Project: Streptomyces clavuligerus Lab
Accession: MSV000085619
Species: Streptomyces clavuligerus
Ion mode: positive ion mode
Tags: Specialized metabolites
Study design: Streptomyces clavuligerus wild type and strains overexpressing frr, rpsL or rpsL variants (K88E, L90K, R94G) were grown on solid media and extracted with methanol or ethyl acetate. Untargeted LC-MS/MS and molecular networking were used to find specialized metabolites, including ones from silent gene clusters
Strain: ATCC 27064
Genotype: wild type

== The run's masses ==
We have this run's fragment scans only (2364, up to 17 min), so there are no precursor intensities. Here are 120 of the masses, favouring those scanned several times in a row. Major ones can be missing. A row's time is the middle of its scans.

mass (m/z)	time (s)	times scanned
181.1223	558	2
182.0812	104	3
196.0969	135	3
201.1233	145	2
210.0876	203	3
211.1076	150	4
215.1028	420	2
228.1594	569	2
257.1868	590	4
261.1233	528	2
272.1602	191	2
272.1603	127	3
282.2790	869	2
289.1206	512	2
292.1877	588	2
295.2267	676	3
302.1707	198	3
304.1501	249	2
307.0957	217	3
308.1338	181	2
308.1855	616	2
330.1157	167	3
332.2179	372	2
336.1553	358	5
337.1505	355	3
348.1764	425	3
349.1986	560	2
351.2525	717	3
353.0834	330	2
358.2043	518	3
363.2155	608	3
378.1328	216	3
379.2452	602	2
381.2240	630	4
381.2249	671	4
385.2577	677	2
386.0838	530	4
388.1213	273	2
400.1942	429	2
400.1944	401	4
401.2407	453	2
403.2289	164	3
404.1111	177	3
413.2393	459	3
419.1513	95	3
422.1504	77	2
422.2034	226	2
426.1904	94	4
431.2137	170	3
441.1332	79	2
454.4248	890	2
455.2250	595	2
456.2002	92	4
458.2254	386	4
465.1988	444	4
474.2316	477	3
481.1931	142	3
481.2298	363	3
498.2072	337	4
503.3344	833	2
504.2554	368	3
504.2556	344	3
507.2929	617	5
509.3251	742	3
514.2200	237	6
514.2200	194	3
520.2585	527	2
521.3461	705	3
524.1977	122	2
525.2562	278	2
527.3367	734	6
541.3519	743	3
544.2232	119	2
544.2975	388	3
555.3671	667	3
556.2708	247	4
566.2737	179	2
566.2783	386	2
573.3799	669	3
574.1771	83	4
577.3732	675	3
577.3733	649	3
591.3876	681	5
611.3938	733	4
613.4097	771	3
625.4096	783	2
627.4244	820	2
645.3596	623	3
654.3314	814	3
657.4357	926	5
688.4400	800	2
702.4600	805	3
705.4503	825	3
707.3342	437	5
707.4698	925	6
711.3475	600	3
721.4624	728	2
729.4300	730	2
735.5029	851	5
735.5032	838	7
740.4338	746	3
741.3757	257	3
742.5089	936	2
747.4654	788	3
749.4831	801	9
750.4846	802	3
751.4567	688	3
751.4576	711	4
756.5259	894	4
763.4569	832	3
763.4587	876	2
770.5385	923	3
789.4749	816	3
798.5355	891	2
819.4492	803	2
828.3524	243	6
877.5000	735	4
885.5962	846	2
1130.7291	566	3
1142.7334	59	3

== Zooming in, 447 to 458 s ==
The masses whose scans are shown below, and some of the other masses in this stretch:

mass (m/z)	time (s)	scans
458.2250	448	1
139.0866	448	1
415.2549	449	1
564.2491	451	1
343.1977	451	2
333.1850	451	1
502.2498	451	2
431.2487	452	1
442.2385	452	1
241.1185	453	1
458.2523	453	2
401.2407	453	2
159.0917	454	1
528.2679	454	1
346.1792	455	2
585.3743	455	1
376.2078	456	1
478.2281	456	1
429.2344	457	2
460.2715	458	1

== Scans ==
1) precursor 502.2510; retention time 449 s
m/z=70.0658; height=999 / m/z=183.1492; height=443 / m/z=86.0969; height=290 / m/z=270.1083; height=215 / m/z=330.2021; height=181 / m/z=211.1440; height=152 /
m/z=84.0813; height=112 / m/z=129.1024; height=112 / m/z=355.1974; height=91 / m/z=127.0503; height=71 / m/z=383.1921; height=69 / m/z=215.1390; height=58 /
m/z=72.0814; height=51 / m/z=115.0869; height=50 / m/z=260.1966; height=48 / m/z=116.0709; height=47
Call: Ion formula probably C21H36N5O9+. A better scan would help confirm this.
Annotated peaks:
- 70.0658: C4H8N+
- 72.0814: C4H10N+
- 84.0813: C5H10N+
- 86.0969: C5H12N+
- 115.0869: C5H11N2O+
- 116.0709: C5H10NO2+
- 127.0503: C5H7N2O2+
- 129.1024: C6H13N2O+
- 183.1492: C10H19N2O+
- 211.1440: C11H19N2O2+
- 215.1390: C10H19N2O3+
- 260.1966: C12H26N3O3+
- 270.1083: C11H16N3O5+
- 330.2021: C15H28N3O5+ (C6H8N2O4 lost)
- 383.1921: C17H27N4O6+ (C4H9NO3 lost)

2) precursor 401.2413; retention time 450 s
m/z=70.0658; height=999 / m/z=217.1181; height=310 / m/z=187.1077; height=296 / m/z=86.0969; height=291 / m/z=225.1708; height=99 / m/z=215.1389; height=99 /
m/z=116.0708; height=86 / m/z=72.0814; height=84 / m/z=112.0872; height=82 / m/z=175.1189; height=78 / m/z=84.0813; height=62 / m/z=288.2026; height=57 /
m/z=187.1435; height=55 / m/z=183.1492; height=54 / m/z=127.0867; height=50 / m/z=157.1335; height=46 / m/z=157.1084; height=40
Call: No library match. Formula: undetermined. By mass alone: 127.0867 C6H11N2O+, 116.0708 C5H10NO2+, 112.0872 C5H10N3+, 86.0969 C5H12N+, 84.0813 C5H10N+.

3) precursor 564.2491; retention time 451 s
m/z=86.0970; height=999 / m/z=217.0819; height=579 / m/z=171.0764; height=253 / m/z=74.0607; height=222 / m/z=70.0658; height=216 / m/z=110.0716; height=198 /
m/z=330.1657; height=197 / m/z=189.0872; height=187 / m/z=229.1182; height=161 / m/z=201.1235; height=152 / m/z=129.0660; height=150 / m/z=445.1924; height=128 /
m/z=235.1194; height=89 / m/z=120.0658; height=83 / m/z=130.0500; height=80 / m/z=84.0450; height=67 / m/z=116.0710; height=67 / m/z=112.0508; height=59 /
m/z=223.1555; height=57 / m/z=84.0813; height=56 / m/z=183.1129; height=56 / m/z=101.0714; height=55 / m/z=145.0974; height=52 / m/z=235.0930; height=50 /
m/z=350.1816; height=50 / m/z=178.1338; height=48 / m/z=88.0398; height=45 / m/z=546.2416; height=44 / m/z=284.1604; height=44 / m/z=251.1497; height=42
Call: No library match. Ranked ion formulas (unconfirmed): C26H38N5O7S+, score 0.09. By mass alone: 171.0764 C7H11N2O3+, 145.0974 C6H13N2O2+, 130.0500 C5H8NO3+, 129.0660 C5H9N2O2+, 120.0658 C4H10NO3+, 116.0710 C5H10NO2+, 112.0508 C4H6N3O+, 110.0716 C5H8N3+, 101.0714 C4H9N2O+, 86.0970 C5H12N+, 84.0813 C5H10N+, 84.0450 C4H6NO+.

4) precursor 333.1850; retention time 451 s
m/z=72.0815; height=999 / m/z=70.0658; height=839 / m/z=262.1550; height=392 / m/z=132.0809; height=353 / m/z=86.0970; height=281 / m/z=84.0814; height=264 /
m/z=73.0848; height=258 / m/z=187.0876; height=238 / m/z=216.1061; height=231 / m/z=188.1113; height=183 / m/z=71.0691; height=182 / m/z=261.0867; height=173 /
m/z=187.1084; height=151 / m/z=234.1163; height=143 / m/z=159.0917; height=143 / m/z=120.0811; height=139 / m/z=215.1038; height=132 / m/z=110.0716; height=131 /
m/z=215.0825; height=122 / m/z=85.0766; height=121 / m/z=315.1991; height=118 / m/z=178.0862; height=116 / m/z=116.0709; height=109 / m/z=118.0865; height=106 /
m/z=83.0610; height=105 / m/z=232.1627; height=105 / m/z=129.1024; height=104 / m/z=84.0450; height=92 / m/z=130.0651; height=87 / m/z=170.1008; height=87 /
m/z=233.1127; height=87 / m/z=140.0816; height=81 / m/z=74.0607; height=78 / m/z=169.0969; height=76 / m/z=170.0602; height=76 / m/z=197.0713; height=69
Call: Ion formula probably C14H26N3O6+. The selected precursor is its M+1 isotope peak.

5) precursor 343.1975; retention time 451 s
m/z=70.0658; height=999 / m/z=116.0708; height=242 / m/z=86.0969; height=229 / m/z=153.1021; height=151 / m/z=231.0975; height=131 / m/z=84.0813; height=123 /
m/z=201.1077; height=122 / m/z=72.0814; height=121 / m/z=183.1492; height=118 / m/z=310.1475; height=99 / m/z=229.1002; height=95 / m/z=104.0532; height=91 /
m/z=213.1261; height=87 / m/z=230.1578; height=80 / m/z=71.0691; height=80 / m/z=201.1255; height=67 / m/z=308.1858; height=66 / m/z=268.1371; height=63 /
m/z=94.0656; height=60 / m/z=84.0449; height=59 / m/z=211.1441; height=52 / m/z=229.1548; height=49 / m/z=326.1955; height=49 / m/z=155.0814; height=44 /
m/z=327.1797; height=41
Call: Ion C15H27N4O5+, likely [M+H]+ of C15H26N4O5; structure open. A better scan would help confirm this.
Annotated peaks:
- 70.0658: C4H8N+
- 72.0814: C4H10N+
- 84.0449: C4H6NO+
- 84.0813: C5H10N+
- 86.0969: C5H12N+
- 94.0656: C6H8N+
- 116.0708: C5H10NO2+
- 153.1021: C8H13N2O+ (C7H14N2O4 lost)
- 155.0814: C7H11N2O2+ (C8H16N2O3 lost)
- 183.1492: C10H19N2O+ (C5H8N2O4 lost)
- 211.1441: C11H19N2O2+ (C4H8N2O3 lost)
- 229.1548: C11H21N2O3+ (C4H6N2O2 lost)
- 231.0975: C9H15N2O5+ (C6H12N2 lost)

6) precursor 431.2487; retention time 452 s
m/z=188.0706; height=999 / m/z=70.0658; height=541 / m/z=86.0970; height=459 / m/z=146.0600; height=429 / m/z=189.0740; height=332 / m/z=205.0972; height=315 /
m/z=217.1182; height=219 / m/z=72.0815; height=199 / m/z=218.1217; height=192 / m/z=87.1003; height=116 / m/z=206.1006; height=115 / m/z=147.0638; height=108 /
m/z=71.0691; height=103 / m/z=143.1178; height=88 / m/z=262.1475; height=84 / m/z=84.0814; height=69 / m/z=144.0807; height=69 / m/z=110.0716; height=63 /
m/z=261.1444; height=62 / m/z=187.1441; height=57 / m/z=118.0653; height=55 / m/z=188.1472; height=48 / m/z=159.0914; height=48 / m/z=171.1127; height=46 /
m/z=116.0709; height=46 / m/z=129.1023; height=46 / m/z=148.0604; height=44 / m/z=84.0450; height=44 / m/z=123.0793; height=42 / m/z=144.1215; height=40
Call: Ion C19H35N4O7+, likely [M+H]+ of C19H34N4O7; structure open. A better scan would help confirm this.
Annotated peaks:
- 70.0658: C4H8N+
- 72.0815: C4H10N+
- 84.0450: C4H6NO+
- 84.0814: C5H10N+
- 86.0970: C5H12N+
- 110.0716: C5H8N3+
- 116.0709: C5H10NO2+
- 118.0653: C8H8N+
- 129.1023: C6H13N2O+
- 143.1178: C7H15N2O+
- 144.0807: C10H10N+
- 146.0600: C9H8NO+
- 148.0604: C5H10NO4+
- 159.0914: C10H11N2+
- 171.1127: C8H15N2O2+
- 187.1441: C9H19N2O2+
- 188.0706: C11H10NO2+
- 205.0972: C11H13N2O2+
- 217.1182: C9H17N2O4+
- 261.1444: C11H21N2O5+ (C8H14N2O2 lost)

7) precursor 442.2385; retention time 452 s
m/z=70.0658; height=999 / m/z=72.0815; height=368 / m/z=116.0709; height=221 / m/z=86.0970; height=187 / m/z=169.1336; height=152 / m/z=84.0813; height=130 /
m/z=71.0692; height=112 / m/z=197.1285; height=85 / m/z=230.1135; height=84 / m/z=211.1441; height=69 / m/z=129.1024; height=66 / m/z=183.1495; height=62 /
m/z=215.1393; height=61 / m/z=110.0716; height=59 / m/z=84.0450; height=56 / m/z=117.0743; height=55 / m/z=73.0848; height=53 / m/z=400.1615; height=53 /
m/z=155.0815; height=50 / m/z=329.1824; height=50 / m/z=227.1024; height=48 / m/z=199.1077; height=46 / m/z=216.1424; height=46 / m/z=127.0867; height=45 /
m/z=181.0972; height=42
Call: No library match. Formula: undetermined. By mass alone: 169.1336 C9H17N2O+, 129.1024 C6H13N2O+, 116.0709 C5H10NO2+, 110.0716 C5H8N3+, 86.0970 C5H12N+, 84.0813 C5H10N+.

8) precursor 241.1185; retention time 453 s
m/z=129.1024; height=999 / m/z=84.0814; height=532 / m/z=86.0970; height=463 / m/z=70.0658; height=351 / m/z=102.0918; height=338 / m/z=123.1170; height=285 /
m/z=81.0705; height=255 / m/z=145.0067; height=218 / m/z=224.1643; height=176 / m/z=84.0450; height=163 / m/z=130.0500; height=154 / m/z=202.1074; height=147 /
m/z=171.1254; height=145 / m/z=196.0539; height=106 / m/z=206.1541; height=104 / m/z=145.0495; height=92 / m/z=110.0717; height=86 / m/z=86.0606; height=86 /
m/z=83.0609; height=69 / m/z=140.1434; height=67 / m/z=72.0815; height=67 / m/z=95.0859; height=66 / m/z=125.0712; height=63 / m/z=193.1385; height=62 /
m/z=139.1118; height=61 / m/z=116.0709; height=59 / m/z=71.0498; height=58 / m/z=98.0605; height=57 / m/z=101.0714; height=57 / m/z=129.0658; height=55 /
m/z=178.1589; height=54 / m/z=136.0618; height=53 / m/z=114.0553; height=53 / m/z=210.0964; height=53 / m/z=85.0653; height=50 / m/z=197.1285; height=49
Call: Ion formula probably C11H17N2O4+.
Annotated peaks:
- 70.0658: C4H8N+ (C7H9NO4 lost)
- 71.0498: C4H7O+ (C7H10N2O3 lost)
- 72.0815: C4H10N+ (C7H7NO4 lost)
- 81.0705: C6H9+ (C5H8N2O4 lost)
- 83.0609: C4H7N2+ (C7H10O4 lost)
- 84.0450: C4H6NO+ (C7H11NO3 lost)
- 84.0814: C5H10N+ (C6H7NO4 lost)
- 85.0653: C5H9O+ (C6H8N2O3 lost)
- 86.0606: C4H8NO+ (C7H9NO3 lost)
- 86.0970: C5H12N+ (C6H5NO4 lost)
- 95.0859: C7H11+ (C4H6N2O4 lost)
- 98.0605: C5H8NO+ (C6H9NO3 lost)
- 101.0714: C4H9N2O+ (C7H8O3 lost)
- 102.0918: C5H12NO+ (C6H5NO3 lost)
- 114.0553: C5H8NO2+ (C6H9NO2 lost)
- 116.0709: C5H10NO2+ (C6H7NO2 lost)
- 123.1170: C9H15+ (C2H2N2O4 lost)
- 125.0712: C6H9N2O+ (C5H8O3 lost)
- 129.0658: C5H9N2O2+ (C6H8O2 lost)
- 129.1024: C6H13N2O+ (C5H4O3 lost)
- 130.0500: C5H8NO3+ (C6H9NO lost)
- 139.1118: C9H15O+ (C2H2N2O3 lost)
- 145.0495: C6H9O4+ (C5H8N2 lost)
- 197.1285: C10H17N2O2+ (CO2 lost)
- 202.1074: C9H16NO4+ (C2HN lost)

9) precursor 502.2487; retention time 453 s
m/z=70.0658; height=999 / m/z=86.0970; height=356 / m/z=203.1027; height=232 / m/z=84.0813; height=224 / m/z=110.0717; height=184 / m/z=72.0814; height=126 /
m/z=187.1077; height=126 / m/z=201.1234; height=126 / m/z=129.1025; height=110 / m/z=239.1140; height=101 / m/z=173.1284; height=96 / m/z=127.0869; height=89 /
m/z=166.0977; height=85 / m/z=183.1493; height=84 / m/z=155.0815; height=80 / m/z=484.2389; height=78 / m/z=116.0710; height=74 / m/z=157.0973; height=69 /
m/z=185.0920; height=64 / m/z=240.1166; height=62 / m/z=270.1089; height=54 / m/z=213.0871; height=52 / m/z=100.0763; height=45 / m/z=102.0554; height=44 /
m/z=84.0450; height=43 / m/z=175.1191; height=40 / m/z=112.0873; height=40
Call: Ion formula probably C21H36N5O9+.
Annotated peaks:
- 70.0658: C4H8N+
- 72.0814: C4H10N+
- 84.0450: C4H6NO+
- 84.0813: C5H10N+
- 86.0970: C5H12N+
- 100.0763: C5H10NO+
- 102.0554: C4H8NO2+
- 110.0717: C5H8N3+
- 112.0873: C5H10N3+
- 116.0710: C5H10NO2+
- 127.0869: C6H11N2O+
- 129.1025: C6H13N2O+
- 155.0815: C7H11N2O2+
- 157.0973: C7H13N2O2+
- 166.0977: C8H12N3O+
- 173.1284: C8H17N2O2+
- 175.1191: C6H15N4O2+
- 183.1493: C10H19N2O+
- 185.0920: C8H13N2O3+
- 187.1077: C8H15N2O3+
- 201.1234: C9H17N2O3+
- 203.1027: C8H15N2O4+
- 213.0871: C9H13N2O4+
- 239.1140: C10H15N4O3+
- 270.1089: C11H16N3O5+

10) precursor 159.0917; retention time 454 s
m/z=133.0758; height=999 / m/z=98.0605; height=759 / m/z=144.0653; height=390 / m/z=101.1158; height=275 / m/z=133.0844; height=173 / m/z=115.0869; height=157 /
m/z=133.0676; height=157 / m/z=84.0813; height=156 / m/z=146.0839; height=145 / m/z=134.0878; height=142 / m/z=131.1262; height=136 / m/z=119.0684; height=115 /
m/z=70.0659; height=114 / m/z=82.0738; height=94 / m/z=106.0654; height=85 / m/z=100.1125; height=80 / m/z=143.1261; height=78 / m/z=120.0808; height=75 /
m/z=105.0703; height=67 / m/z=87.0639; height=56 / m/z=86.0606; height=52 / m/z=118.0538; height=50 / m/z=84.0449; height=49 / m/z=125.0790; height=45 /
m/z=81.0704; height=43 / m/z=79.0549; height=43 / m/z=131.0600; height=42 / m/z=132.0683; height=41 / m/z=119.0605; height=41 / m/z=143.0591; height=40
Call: Ion formula probably C10H11N2+. This ion alone may not settle the call. Much of the strong signal is not assigned to this ion.

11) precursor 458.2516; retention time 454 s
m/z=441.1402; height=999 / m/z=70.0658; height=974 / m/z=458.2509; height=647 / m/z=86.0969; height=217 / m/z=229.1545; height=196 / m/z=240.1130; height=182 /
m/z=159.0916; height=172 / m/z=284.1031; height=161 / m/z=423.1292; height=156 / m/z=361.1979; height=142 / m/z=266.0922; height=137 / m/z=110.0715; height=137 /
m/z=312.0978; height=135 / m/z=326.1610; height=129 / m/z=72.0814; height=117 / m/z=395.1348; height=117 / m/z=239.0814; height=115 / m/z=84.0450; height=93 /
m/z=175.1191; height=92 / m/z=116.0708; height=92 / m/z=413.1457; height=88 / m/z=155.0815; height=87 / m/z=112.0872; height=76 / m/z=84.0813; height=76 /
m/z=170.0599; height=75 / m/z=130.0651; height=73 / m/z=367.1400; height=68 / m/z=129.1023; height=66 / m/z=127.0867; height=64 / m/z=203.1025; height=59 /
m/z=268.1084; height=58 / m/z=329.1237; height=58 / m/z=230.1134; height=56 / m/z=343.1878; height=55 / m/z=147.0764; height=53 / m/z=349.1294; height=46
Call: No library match. Formula: undetermined. By mass alone: 159.0916 C10H11N2+, 155.0815 C7H11N2O2+, 147.0764 C5H11N2O3+, 130.0651 C9H8N+, 129.1023 C6H13N2O+, 127.0867 C6H11N2O+, 116.0708 C5H10NO2+, 112.0872 C5H10N3+, 110.0715 C5H8N3+, 86.0969 C5H12N+, 84.0813 C5H10N+, 84.0450 C4H6NO+.

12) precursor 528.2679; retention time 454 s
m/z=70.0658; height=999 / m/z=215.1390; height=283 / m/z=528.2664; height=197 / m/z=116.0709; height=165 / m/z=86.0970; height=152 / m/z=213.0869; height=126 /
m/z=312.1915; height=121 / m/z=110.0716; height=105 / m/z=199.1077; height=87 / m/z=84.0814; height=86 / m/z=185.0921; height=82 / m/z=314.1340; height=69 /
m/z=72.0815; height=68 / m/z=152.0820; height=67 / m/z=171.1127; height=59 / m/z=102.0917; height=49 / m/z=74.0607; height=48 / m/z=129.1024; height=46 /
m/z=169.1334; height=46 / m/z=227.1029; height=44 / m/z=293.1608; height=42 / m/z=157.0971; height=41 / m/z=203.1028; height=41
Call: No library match. Formula: undetermined. By mass alone: 171.1127 C8H15N2O2+, 152.0820 C7H10N3O+, 116.0709 C5H10NO2+, 110.0716 C5H8N3+, 86.0970 C5H12N+, 84.0814 C5H10N+.

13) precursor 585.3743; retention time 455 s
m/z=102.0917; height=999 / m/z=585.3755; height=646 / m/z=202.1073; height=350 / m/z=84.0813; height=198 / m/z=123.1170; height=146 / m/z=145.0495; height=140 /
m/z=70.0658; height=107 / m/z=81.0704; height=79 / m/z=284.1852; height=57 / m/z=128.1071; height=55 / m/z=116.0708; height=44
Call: Ion formula probably C30H53N2O9+.
Annotated peaks:
- 70.0658: C4H8N+
- 81.0704: C6H9+
- 84.0813: C5H10N+
- 102.0917: C5H12NO+
- 116.0708: C5H10NO2+
- 123.1170: C9H15+
- 128.1071: C7H14NO+
- 145.0495: C6H9O4+
- 202.1073: C9H16NO4+
- 284.1852: C15H26NO4+
- 585.3755: C30H53N2O9+ precursor
Ranked candidates for C30H52N2O9 [M+H]+:
- 10% CC1(C)CC(OC(=O)CCC(=O)OC2CC(C)(C)N(CCOC(=O)CCC(=O)O)C(C)(C)C2)CC(C)(C)N1CCO (in silico)
- 90% other

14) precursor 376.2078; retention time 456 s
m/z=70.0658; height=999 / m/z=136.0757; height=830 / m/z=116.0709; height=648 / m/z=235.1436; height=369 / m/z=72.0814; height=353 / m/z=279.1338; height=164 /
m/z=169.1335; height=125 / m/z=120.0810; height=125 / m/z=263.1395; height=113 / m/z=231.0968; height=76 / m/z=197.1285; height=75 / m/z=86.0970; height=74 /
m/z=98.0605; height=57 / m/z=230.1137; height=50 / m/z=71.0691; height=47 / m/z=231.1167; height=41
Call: Ion C16H30N3O7+, likely [M+H]+ of C16H29N3O7; structure open. A better scan would help confirm this.
Annotated peaks:
- 70.0658: C4H8N+
- 72.0814: C4H10N+
- 86.0970: C5H12N+
- 98.0605: C5H8NO+
- 116.0709: C5H10NO2+
- 120.0810: C8H10N+
- 136.0757: C8H10NO+
- 169.1335: C9H17N2O+
- 197.1285: C10H17N2O2+ (C6H13NO5 lost)
- 230.1137: C9H16N3O4+ (C7H14O3 lost)
- 231.0968: C9H15N2O5+ (C7H15NO2 lost)
- 235.1436: C13H19N2O2+
- 263.1395: C14H19N2O3+
- 279.1338: C14H19N2O4+

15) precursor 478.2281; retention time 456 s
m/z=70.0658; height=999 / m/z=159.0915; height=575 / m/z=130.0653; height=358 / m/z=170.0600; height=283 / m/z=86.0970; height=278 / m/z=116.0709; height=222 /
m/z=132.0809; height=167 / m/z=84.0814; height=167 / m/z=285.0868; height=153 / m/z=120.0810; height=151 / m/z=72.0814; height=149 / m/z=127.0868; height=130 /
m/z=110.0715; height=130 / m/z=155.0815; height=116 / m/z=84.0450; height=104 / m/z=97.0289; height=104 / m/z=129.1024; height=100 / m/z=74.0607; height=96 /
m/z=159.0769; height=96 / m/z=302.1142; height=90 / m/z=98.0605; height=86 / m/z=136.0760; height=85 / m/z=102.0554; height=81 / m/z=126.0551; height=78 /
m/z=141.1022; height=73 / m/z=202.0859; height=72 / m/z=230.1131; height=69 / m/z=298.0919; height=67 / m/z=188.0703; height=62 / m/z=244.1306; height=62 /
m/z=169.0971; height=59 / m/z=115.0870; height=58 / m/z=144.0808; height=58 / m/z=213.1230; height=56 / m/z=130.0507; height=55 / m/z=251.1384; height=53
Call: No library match. Formula: undetermined. By mass alone: 169.0971 C8H13N2O2+, 159.0915 C10H11N2+, 159.0769 C6H11N2O3+, 155.0815 C7H11N2O2+, 144.0808 C10H10N+, 141.1022 C7H13N2O+, 136.0760 C8H10NO+, 132.0809 C9H10N+, 130.0653 C9H8N+, 129.1024 C6H13N2O+, 127.0868 C6H11N2O+, 126.0551 C6H8NO2+, 120.0810 C8H10N+, 116.0709 C5H10NO2+, 115.0870 C5H11N2O+, 110.0715 C5H8N3+, 102.0554 C4H8NO2+, 98.0605 C5H8NO+, 97.0289 C5H5O2+, 86.0970 C5H12N+, 84.0814 C5H10N+.

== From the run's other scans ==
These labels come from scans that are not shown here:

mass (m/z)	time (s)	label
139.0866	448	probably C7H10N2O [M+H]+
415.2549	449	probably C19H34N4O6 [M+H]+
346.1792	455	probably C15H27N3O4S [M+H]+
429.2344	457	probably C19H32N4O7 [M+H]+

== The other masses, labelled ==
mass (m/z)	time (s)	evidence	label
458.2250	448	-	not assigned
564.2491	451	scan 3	not assigned
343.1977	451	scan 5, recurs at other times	probably C15H26N4O5 [M+H]+ (perhaps background, or a peak's tail)
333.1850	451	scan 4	perhaps an isotope peak of C14H26N3O6+
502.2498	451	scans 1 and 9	tentatively C21H36N5O9+
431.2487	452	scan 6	probably C19H34N4O7 [M+H]+
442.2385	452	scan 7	not assigned
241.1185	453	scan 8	tentatively C11H17N2O4+
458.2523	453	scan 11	not assigned
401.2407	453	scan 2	not assigned
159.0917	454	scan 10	tentatively C10H11N2+ (the spectrum may be mixed)
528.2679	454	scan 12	not assigned
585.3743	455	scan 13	tentatively C30H53N2O9+
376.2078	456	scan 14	probably C16H29N3O7 [M+H]+
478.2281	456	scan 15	not assigned
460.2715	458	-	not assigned